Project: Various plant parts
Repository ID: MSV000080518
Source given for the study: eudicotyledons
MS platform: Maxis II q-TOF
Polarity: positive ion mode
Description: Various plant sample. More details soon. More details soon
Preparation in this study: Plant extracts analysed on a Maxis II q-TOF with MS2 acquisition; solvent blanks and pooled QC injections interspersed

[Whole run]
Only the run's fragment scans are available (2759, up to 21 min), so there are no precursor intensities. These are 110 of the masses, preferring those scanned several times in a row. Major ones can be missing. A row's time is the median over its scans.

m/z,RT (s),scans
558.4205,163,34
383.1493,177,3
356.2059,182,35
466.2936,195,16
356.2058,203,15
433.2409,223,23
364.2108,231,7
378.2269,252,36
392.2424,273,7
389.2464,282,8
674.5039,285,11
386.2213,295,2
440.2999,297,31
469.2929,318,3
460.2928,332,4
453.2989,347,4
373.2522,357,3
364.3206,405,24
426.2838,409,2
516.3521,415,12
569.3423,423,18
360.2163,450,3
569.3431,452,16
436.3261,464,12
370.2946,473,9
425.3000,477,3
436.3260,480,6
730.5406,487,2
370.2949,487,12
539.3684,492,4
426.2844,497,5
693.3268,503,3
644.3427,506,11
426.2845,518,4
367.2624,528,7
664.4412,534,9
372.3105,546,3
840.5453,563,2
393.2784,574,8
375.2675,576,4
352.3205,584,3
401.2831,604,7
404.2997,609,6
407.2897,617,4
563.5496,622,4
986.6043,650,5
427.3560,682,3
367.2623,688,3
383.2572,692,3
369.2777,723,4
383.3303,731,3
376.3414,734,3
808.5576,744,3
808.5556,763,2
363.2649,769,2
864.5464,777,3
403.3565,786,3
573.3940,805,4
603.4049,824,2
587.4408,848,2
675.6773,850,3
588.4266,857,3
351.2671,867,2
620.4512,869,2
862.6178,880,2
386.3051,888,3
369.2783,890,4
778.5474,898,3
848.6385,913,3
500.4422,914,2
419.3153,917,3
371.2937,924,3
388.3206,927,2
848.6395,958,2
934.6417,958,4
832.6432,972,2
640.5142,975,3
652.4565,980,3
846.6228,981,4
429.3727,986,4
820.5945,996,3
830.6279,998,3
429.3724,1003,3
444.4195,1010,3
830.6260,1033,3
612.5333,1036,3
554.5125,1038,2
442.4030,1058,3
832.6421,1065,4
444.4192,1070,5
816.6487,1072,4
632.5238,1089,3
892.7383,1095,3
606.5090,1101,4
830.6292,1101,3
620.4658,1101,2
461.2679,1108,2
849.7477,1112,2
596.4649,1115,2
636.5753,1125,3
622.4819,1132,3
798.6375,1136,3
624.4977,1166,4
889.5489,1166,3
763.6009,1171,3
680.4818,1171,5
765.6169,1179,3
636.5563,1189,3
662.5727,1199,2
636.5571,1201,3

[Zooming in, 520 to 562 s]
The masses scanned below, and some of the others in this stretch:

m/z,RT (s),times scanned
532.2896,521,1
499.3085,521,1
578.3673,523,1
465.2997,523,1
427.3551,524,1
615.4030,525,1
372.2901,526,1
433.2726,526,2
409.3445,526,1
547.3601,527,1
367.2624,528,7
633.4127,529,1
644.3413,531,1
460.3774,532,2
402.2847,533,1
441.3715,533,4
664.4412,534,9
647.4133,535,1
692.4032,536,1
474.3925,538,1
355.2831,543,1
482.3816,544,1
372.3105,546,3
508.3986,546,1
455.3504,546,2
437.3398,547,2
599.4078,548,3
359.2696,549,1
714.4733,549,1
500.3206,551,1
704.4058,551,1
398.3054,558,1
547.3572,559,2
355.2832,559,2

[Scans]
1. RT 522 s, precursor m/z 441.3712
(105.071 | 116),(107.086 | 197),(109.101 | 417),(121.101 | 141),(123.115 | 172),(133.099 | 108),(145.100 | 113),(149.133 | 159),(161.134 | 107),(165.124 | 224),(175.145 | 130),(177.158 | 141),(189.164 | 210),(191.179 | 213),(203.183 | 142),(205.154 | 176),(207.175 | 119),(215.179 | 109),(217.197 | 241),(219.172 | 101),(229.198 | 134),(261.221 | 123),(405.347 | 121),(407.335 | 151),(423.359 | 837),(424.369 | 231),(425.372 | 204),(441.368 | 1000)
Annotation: Candidate ion formulas, none certain: C30H49O2+, score 0.96. Assuming C30H49O2+: assigned product ions: 423.359 C30H47O+, 261.221 C18H29O+, 215.179 C16H23+, 191.179 C14H23+, 145.100 C11H13+, 109.101 C8H13+, 107.086 C8H11+. Mass differences fit H2O to 423.359.

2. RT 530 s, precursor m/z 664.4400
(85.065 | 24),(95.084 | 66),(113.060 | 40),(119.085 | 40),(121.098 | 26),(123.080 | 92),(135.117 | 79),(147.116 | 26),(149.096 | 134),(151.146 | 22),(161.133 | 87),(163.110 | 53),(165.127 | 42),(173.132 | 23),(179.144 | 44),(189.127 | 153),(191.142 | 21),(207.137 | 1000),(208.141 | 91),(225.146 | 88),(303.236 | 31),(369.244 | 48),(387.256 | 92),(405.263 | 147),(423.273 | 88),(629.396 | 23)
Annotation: Ion C37H62NO9+, likely [M+NH4]+ of C37H58O9; structure open.
Peak formulas, by exact mass:
  423.273 C24H39O6+
  405.263 C24H37O5+
  207.137 C13H19O2+
  189.127 C13H17O+
  165.127 C11H17O+
  149.096 C10H13O+
  123.080 C8H11O+
  119.085 C9H11+
  95.084 C7H11+

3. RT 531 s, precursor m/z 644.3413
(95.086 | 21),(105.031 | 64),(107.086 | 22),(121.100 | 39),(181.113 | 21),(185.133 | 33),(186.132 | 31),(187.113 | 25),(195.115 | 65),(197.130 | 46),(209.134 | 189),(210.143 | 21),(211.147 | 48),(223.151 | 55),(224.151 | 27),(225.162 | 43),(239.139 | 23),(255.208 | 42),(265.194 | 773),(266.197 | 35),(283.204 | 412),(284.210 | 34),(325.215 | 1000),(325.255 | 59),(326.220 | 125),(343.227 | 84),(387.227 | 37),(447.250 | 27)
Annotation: Ion C35H50NO10+, likely [M+NH4]+ of C35H46O10; structure open.
Peak formulas, by exact mass:
  325.215 C22H29O2+
  283.204 C20H27O+
  265.194 C20H25+
  225.162 C17H21+
  211.147 C16H19+

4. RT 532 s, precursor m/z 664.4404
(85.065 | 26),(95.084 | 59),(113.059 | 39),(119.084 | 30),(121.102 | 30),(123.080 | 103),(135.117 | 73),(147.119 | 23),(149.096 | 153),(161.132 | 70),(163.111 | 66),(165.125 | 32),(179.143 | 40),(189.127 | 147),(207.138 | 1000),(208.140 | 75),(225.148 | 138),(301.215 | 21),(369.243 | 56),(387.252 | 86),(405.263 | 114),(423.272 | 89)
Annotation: Ion C37H62NO9+, likely [M+NH4]+ of C37H58O9; structure open.
Peak formulas, by exact mass:
  423.272 C24H39O6+
  405.263 C24H37O5+
  387.252 C24H35O4+
  225.148 C13H21O3+
  207.138 C13H19O2+
  189.127 C13H17O+
  163.111 C11H15O+
  149.096 C10H13O+
  123.080 C8H11O+

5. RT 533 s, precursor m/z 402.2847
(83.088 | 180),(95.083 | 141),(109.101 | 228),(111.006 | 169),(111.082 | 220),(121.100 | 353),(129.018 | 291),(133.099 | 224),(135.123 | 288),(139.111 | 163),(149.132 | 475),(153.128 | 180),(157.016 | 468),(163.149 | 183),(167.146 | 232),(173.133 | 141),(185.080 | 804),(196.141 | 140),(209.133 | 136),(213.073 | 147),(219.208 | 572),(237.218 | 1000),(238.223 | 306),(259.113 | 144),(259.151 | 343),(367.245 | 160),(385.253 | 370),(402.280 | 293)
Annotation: By mass alone: 129.018 C5H5O4+, 109.101 C8H13+.

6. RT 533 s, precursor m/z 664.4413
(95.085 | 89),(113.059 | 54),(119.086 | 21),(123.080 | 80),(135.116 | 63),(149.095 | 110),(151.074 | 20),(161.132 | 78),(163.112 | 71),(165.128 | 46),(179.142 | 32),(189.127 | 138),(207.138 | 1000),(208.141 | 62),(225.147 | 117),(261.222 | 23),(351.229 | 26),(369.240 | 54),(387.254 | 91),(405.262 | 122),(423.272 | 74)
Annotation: Ion C37H62NO9+, likely [M+NH4]+ of C37H58O9; structure open.
Peak formulas, by exact mass:
  423.272 C24H39O6+
  405.262 C24H37O5+
  369.240 C24H33O3+
  225.147 C13H21O3+
  207.138 C13H19O2+
  189.127 C13H17O+
  165.128 C11H17O+
  163.112 C11H15O+
  149.095 C10H13O+
  123.080 C8H11O+
  113.059 C6H9O2+
  95.085 C7H11+

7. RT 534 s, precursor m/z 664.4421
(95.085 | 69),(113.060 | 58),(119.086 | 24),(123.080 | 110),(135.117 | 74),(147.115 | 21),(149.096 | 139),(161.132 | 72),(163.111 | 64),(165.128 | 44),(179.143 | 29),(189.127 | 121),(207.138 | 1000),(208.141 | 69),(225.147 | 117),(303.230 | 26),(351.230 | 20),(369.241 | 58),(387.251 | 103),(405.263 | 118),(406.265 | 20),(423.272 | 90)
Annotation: Ion C37H62NO9+, likely [M+NH4]+ of C37H58O9; structure open.
Peak formulas, by exact mass:
  423.272 C24H39O6+
  405.263 C24H37O5+
  387.251 C24H35O4+
  369.241 C24H33O3+
  225.147 C13H21O3+
  207.138 C13H19O2+
  189.127 C13H17O+
  165.128 C11H17O+
  163.111 C11H15O+
  149.096 C10H13O+
  123.080 C8H11O+
  113.060 C6H9O2+
  95.085 C7H11+

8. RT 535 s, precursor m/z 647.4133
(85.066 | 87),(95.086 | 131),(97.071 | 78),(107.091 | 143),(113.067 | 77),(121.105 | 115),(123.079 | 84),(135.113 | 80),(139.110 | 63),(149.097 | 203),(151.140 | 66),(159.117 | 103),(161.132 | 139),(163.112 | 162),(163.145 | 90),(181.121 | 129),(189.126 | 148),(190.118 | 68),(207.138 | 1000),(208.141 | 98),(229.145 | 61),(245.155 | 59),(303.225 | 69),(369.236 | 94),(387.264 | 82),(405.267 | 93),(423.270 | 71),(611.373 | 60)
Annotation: Appears at about the same time as scan 2, and the two masses fit one molecule, C37H58O9, as [M+NH4]+ there and [M+H]+ here. The ion is then C37H59O9+.
Peak formulas, by exact mass:
  207.138 C13H19O2+
  189.126 C13H17O+
  181.121 C11H17O2+
  159.117 C12H15+
  95.086 C7H11+
Possible structures for C37H58O9 [M+H]+ (probability):
  CCC=CCC=CCC=CCCCCCCCC(=O)OCC1OC(OC(C)C=CC2(O)C(C)=CC(=O)CC2(C)C)C(O)C(O)C1O: 0.38
  other: 0.62

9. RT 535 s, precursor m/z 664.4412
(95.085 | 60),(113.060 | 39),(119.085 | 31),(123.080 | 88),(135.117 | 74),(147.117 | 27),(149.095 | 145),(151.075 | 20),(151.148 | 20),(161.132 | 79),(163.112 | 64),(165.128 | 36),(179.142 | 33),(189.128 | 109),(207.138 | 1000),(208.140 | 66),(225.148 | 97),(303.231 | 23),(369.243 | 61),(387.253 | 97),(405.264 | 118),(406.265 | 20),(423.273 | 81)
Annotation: Ion C37H62NO9+, likely [M+NH4]+ of C37H58O9; structure open.
Peak formulas, by exact mass:
  423.273 C24H39O6+
  405.264 C24H37O5+
  387.253 C24H35O4+
  225.148 C13H21O3+
  207.138 C13H19O2+
  189.128 C13H17O+
  163.112 C11H15O+
  149.095 C10H13O+
  123.080 C8H11O+
  95.085 C7H11+

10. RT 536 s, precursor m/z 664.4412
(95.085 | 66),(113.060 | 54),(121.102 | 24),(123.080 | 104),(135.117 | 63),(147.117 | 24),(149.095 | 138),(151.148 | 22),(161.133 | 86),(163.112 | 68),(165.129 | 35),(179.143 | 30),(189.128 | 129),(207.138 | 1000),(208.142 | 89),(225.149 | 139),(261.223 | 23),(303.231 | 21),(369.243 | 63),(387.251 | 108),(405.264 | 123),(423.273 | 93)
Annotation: Ion C37H62NO9+, likely [M+NH4]+ of C37H58O9; structure open.
Peak formulas, by exact mass:
  423.273 C24H39O6+
  387.251 C24H35O4+
  225.149 C13H21O3+
  207.138 C13H19O2+
  189.128 C13H17O+
  163.112 C11H15O+
  149.095 C10H13O+
  123.080 C8H11O+
  113.060 C6H9O2+
  95.085 C7H11+

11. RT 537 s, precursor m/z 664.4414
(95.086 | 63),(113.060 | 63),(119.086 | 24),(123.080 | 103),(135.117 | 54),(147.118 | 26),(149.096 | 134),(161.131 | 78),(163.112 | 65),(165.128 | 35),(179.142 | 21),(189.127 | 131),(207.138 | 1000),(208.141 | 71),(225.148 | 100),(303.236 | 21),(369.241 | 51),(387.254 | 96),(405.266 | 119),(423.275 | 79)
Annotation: Ion C37H62NO9+, likely [M+NH4]+ of C37H58O9; structure open.
Peak formulas, by exact mass:
  369.241 C24H33O3+
  225.148 C13H21O3+
  207.138 C13H19O2+
  189.127 C13H17O+
  149.096 C10H13O+
  123.080 C8H11O+
  113.060 C6H9O2+
  95.086 C7H11+

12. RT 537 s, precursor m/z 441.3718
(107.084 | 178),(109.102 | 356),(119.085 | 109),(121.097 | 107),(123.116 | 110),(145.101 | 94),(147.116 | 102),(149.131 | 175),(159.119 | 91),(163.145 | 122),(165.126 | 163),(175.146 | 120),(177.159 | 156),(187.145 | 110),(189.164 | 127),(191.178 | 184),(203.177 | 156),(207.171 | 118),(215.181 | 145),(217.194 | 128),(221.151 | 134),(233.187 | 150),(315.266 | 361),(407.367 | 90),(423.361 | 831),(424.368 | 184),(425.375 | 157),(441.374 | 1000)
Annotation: Ion C30H49O2+, likely [M+H]+ of C30H48O2; structure open.
Peak formulas, by exact mass:
  441.374 C30H49O2+ (precursor)
  424.368 C30H48O+•
  423.361 C30H47O+ (loss of H2O)
  315.266 C22H35O+ (loss of C8H14O)
  217.194 C16H25+
  191.178 C14H23+
  165.126 C11H17O+
  145.101 C11H13+
  119.085 C9H11+

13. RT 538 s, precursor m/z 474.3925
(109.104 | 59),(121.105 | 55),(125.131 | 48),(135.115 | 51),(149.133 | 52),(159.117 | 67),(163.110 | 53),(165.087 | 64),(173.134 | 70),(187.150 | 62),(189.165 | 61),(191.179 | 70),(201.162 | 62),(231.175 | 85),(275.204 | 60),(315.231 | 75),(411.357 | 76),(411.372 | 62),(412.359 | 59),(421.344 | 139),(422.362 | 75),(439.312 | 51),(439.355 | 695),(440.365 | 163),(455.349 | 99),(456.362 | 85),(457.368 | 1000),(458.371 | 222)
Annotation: Ion C30H52NO3+, likely [M+NH4]+ of C30H48O3; structure open.
Peak formulas, by exact mass:
  457.368 C30H49O3+ (loss of NH3)
  440.365 C30H48O2+•
  439.355 C30H47O2+ (loss of H2O + NH3)
  422.362 C26H48NO3+ (loss of C4H4)
  421.344 C30H45O+ (loss of 2 H2O + NH3)
  315.231 C21H31O2+ (loss of C9H21NO)
  191.179 C14H23+
  159.117 C12H15+
  125.131 C9H17+

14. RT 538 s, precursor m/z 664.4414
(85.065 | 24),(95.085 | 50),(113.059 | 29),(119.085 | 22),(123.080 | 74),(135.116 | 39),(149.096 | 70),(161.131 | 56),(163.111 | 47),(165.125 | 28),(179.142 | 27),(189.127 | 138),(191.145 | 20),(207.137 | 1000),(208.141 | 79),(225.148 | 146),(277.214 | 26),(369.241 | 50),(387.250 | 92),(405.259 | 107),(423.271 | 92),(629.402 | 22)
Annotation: Ion C37H62NO9+, likely [M+NH4]+ of C37H58O9; structure open.
Peak formulas, by exact mass:
  423.271 C24H39O6+
  387.250 C24H35O4+
  369.241 C24H33O3+
  225.148 C13H21O3+
  207.137 C13H19O2+
  189.127 C13H17O+
  163.111 C11H15O+
  149.096 C10H13O+
  123.080 C8H11O+
  95.085 C7H11+

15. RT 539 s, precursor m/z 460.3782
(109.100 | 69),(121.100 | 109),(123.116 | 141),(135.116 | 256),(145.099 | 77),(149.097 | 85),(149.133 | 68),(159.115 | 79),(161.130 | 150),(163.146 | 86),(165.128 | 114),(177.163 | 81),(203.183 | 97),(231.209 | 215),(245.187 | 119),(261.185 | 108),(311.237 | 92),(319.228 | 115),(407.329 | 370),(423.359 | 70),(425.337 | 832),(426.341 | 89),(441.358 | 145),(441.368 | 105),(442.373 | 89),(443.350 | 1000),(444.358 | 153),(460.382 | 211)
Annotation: Tentative composition C29H50NO3+. This ion alone may not settle the call.
Peak formulas, by exact mass:
  460.382 C29H50NO3+ (precursor)
  444.358 C29H48O3+•
  443.350 C29H47O3+ (loss of NH3)
  441.358 C29H47NO2+•
  407.329 C29H43O+ (loss of 2 H2O + NH3)
  261.185 C17H25O2+ (loss of C12H25NO)
  231.209 C17H27+
  177.163 C13H21+
  159.115 C12H15+

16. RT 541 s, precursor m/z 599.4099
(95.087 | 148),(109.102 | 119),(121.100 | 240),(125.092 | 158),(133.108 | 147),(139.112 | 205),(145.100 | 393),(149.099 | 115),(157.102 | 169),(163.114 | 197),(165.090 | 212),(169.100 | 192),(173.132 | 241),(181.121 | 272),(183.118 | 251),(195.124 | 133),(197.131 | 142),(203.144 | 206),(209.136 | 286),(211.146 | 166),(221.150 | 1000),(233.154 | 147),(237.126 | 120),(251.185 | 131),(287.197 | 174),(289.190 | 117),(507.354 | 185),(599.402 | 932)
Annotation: By mass alone: 169.100 C13H13+.

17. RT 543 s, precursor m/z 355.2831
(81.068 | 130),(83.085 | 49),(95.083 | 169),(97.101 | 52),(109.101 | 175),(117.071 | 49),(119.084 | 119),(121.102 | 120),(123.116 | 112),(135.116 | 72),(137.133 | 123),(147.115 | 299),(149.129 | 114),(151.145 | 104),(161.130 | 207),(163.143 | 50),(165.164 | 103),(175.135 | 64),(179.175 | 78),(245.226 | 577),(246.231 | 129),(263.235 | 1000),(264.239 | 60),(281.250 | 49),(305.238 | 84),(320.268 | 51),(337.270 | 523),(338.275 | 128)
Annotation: Tentative composition C21H39O4+. This ion alone may not settle the call.
Peak formulas, by exact mass:
  263.235 C18H31O+ (loss of C3H8O3)
  245.226 C18H29+
  165.164 C12H21+ (loss of C9H18O4)
  137.133 C10H17+
  109.101 C8H13+
  97.101 C7H13+
  83.085 C6H11+

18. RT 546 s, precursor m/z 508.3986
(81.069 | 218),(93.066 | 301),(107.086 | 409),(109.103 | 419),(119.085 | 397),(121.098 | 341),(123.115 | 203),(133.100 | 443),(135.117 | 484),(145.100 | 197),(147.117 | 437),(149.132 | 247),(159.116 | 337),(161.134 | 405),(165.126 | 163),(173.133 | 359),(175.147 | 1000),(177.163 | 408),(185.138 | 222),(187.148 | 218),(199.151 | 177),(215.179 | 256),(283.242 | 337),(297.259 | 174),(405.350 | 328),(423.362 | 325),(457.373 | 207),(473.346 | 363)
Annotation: Ion formula C30H54NO5+; adduct and structure open.

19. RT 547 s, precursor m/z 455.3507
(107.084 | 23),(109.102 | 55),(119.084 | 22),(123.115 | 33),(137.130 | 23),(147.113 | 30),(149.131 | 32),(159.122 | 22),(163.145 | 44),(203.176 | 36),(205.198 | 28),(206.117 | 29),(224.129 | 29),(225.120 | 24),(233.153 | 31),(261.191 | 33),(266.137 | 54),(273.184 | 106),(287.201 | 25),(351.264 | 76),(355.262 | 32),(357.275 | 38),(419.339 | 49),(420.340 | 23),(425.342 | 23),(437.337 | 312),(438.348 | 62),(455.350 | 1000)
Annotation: Ion formula C30H47O3+; adduct and structure open.

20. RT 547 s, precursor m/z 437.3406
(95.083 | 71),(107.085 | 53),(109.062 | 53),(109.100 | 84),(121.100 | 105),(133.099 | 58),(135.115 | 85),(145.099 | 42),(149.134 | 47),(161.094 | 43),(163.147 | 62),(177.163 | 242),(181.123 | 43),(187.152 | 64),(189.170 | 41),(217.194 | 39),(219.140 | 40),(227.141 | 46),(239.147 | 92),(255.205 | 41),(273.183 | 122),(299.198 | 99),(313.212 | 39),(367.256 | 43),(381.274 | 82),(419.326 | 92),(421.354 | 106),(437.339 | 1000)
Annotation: Tentative composition C30H45O2+.

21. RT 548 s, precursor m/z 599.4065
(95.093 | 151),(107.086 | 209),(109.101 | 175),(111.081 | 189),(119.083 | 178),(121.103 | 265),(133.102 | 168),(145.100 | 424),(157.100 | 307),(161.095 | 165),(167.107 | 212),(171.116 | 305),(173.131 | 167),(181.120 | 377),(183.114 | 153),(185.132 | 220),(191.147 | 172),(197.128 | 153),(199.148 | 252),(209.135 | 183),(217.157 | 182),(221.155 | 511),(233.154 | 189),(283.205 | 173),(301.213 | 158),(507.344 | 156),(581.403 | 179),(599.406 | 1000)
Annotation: Tentative composition C40H55O4+.

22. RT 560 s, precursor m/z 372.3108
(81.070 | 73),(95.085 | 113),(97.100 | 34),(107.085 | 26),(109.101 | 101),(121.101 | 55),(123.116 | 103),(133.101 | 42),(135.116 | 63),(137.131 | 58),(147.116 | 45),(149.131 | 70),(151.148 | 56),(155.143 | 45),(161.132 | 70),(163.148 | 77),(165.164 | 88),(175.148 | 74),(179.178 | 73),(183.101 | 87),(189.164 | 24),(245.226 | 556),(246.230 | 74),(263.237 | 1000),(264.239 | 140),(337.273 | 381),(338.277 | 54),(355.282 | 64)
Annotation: [M+NH4]+ of MG 18:2, C21H38O4.
Peak formulas, by exact mass:
  355.282 C21H39O4+ (loss of NH3)
  337.273 C21H37O3+ (loss of H2O + NH3)
  263.237 C18H31O+
  245.226 C18H29+
  183.101 C10H15O3+
  179.178 C13H23+ (loss of C8H19NO4)
  165.164 C12H21+
  163.148 C12H19+
  155.143 C10H19O+
  151.148 C11H19+
  137.131 C10H17+
  109.101 C8H13+
  95.085 C7H11+
  81.070 C6H9+

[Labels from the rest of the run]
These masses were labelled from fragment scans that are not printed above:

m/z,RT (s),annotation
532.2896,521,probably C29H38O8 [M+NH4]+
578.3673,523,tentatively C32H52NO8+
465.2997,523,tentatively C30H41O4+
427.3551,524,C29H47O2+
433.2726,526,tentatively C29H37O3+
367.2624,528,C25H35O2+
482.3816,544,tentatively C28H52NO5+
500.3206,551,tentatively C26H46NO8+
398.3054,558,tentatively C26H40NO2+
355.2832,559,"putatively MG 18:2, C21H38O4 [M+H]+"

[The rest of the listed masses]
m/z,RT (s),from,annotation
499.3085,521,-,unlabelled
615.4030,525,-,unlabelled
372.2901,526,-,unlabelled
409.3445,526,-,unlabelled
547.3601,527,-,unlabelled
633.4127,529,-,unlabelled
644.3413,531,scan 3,probably C35H46O10 [M+NH4]+
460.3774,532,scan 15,tentatively C29H50NO3+
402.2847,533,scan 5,unlabelled
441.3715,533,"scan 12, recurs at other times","probably C30H48O2 [M+H]+ (perhaps background, or a peak's tail)"
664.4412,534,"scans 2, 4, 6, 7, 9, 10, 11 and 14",probably C37H58O9 [M+NH4]+
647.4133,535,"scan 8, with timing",probably [M+H]+ of the molecule that gives 664.4412 (C37H58O9)
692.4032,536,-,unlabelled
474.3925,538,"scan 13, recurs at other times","probably C30H48O3 [M+NH4]+ (perhaps background, or a peak's tail)"
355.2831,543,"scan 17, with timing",probably [M+H]+ of the molecule that gives 372.3105 (MG 18:2)
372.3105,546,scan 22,"MG 18:2, C21H38O4 [M+NH4]+"
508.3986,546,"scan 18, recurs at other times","probably C30H54NO5+ (perhaps background, or a peak's tail)"
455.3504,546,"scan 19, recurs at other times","probably C30H47O3+ (perhaps background, or a peak's tail)"
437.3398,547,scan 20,tentatively C30H45O2+
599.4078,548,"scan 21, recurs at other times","tentatively C40H55O4+ (perhaps background, or a peak's tail)"
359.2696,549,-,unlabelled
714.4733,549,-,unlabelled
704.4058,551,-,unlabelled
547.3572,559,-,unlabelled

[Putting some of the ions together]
- At 534 s, 2 masses probably come from one molecule, C37H58O9: 664.4412 [M+NH4]+ and 647.4133 [M+H]+.
- At 546 s, 2 masses probably come from one molecule, MG 18:2 (C21H38O4): 372.3105 [M+NH4]+ and 355.2831 [M+H]+.